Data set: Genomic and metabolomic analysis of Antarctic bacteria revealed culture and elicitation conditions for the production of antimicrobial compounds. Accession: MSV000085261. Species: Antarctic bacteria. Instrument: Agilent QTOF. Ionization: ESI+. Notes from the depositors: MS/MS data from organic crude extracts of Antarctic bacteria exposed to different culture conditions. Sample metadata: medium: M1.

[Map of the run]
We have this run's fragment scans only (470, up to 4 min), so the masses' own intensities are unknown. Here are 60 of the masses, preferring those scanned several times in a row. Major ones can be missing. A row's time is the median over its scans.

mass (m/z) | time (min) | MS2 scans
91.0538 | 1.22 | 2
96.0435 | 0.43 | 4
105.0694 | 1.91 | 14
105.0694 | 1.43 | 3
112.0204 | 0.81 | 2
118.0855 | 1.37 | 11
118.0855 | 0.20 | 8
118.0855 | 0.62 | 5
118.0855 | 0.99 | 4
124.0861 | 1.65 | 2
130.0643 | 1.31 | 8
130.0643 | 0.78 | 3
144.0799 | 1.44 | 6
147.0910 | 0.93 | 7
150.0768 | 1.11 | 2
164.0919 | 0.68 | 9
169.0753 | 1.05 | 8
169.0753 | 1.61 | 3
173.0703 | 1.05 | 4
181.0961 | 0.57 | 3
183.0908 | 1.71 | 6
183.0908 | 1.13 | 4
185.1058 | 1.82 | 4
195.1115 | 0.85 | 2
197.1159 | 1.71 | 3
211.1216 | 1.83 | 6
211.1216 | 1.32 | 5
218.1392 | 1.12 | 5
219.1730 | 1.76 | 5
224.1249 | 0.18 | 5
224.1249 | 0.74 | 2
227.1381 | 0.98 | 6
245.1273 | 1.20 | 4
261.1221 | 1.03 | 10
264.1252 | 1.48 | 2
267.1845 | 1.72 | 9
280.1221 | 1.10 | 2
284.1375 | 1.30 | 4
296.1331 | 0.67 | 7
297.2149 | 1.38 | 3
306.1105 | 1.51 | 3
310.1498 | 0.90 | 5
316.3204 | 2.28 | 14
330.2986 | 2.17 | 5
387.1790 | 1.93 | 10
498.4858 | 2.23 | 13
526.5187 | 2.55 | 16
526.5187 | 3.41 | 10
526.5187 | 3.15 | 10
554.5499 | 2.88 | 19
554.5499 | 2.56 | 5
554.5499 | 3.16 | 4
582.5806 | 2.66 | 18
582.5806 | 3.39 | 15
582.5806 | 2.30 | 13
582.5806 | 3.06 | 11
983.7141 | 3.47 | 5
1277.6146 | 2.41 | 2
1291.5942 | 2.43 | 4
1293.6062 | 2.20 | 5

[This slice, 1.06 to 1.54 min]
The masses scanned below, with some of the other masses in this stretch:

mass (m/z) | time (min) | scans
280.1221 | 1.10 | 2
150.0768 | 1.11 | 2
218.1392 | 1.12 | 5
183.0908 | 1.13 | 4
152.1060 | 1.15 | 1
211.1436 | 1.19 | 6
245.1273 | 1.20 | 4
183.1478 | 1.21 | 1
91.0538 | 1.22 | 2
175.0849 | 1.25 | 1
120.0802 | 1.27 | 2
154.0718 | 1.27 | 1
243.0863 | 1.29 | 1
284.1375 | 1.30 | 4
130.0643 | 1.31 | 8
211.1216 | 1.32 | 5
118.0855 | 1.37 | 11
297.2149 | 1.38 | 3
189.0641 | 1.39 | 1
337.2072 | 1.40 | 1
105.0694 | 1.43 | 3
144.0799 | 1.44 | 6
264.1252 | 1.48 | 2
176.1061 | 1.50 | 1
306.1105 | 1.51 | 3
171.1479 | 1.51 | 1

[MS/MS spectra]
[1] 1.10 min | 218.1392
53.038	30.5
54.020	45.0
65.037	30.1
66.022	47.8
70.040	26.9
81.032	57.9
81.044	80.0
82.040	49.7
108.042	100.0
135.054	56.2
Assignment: Fragment formulas: 82.040 C3H4N3+, 81.044 C4H5N2+, 65.037 C5H5+, 53.038 C4H5+. Ion formula probably C11H16N5+. (p = 0.61)

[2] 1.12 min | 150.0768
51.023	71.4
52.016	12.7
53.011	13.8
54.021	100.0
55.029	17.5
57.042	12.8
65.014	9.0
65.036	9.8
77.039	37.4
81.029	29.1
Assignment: Assigned product ions: 65.014 C3HN2+, 55.029 C2H3N2+. Tentatively 3-methyladenine, Cn1cnc(=N)c2nc[nH]c21 or a related isomer (C6H7N5, [M+H]+). (p = 0.51).
Ranked candidates for C6H7N5 [M+H]+: 3-methyladenine, Cn1cnc(=N)c2nc[nH]c21 (33%) | CNc1ncnc2nc[nH]c12 (8%) | something else (59%)

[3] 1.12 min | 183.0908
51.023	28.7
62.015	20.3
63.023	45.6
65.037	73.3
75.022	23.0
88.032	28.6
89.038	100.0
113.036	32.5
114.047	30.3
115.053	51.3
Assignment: Assigned ions: 115.053 C9H7+, 89.038 C7H5+, 65.037 C5H5+, 63.023 C5H3+, 51.023 C4H3+. Tentatively Harman, Cc1nccc2c1[nH]c1ccccc12 (C12H10N2, [M+H]+). (p = 0.53).
Ranked candidates for C12H10N2 [M+H]+: Harman, Cc1nccc2c1[nH]c1ccccc12 (53%) | Marinoquinoline A, Cc1nc2ccccc2c2cc[nH]c12 (3%) | something else (44%)

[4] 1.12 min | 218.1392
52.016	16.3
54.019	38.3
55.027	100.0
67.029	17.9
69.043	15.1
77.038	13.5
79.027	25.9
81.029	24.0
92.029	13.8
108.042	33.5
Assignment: Small ions: 69.043 C3H5N2+, 67.029 C3H3N2+.

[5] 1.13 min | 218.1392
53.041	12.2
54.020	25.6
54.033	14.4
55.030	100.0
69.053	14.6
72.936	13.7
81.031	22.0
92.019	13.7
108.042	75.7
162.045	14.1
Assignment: Candidate ion formulas, none certain: C11H16N5+, score 0.75. The first would be C11H15N5 as [M+H]+. Assuming C11H16N5+: peaks explained: 55.030 C2H3N2+, 54.033 C3H4N+.

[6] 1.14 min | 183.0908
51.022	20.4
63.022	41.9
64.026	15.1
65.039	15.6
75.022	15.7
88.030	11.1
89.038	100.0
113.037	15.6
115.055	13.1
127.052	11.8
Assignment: Fragments: 89.038 C7H5+, 63.022 C5H3+. Tentatively Harman, Cc1nccc2c1[nH]c1ccccc12 (C12H10N2, [M+H]+). (p = 0.52).
Ranked candidates for C12H10N2 [M+H]+: Harman, Cc1nccc2c1[nH]c1ccccc12 (52%) | Marinoquinoline A, Cc1nc2ccccc2c2cc[nH]c12 (3%) | something else (45%)

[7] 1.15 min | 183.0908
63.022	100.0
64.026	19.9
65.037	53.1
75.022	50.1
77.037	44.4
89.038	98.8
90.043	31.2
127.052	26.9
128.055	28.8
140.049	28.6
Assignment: Peaks explained: 89.038 C7H5+, 65.037 C5H5+, 63.022 C5H3+. Tentatively Harman, Cc1nccc2c1[nH]c1ccccc12 (C12H10N2, [M+H]+). (p = 0.52).
Ranked candidates for C12H10N2 [M+H]+: Harman, Cc1nccc2c1[nH]c1ccccc12 (52%) | Marinoquinoline A, Cc1nc2ccccc2c2cc[nH]c12 (3%) | something else (45%)

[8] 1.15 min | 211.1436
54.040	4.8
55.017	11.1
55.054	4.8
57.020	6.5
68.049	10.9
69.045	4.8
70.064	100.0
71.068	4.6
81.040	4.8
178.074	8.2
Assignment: Assigned product ions: 70.064 C4H8N+, 68.049 C4H6N+, 55.054 C4H7+, 55.017 C3H3O+. Tentatively Cyclo(proline-leucine), CC(C)CC1NC(=O)C2CCCN2C1=O or a related isomer (C11H18N2O2, [M+H]+). (p = 0.55) Class: Carboxylic acids and derivatives.

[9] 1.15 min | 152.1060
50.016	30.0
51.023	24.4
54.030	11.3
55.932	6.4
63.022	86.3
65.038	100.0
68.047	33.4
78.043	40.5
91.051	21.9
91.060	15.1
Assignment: Assigned product ions: 65.038 C5H5+, 63.022 C5H3+, 51.023 C4H3+. Ion formula C9H14NO+; adduct and structure open. (p = 1.00)

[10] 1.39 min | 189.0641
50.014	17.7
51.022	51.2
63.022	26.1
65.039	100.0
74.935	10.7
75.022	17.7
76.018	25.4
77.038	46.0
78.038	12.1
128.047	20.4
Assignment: Assigned product ions: 77.038 C6H5+, 65.039 C5H5+, 63.022 C5H3+, 51.022 C4H3+. Ion C10H9N2O2+, likely [M+H]+ of C10H8N2O2; structure open. (p = 0.95).
Ranked candidates for C10H8N2O2 [M+H]+: 6-hydroxy-2-phenylpyridazin-3-one, O=c1ccc(O)nn1-c1ccccc1 (18%) | 2-Acetyl-4(3H)-quinazolinone, CC(=O)c1nc2ccccc2c(=O)[nH]1 (6%) | something else (76%)

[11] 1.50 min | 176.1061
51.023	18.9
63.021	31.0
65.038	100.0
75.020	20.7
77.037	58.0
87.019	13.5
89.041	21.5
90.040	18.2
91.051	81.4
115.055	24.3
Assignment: Ion formula C11H14NO+; adduct and structure open. This ion alone may not settle the call. Much of the strong signal is not assigned to this ion.

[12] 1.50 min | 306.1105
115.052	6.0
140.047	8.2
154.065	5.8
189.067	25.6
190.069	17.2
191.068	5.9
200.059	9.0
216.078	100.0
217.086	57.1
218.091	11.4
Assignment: Fragments: 217.086 C13H13O3+, 191.068 C11H11O3+, 154.065 C11H8N+, 115.052 C9H7+. Ion formula C19H16NO3+; adduct and structure open. (p = 0.98)

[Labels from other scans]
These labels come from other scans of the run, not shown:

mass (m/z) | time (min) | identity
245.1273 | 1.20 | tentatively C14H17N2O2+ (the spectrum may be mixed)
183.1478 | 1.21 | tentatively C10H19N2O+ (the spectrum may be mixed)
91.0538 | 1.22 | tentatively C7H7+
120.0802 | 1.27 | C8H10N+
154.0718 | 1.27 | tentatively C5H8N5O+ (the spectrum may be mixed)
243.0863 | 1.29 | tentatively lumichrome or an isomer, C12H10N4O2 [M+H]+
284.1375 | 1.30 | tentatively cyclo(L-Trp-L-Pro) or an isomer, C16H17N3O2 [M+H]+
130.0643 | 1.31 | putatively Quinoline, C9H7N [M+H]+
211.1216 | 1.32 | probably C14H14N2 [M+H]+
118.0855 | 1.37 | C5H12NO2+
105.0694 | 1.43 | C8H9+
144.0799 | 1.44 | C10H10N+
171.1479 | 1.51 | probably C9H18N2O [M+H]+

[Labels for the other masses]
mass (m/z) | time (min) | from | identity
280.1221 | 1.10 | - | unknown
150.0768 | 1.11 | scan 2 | tentatively 3-methyladenine or an isomer, C6H7N5 [M+H]+
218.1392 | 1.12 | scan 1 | tentatively C11H16N5+
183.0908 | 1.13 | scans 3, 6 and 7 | tentatively Harman, C12H10N2 [M+H]+
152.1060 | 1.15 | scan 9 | C9H14NO+
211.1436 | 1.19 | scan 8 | tentatively Cyclo(proline-leucine) or an isomer, C11H18N2O2 [M+H]+
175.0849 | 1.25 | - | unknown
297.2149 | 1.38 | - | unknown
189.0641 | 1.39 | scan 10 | probably C10H8N2O2 [M+H]+
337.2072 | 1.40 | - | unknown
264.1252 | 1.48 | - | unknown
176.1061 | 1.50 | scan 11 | probably C11H14NO+ (the spectrum may be mixed)
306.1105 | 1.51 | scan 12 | C19H16NO3+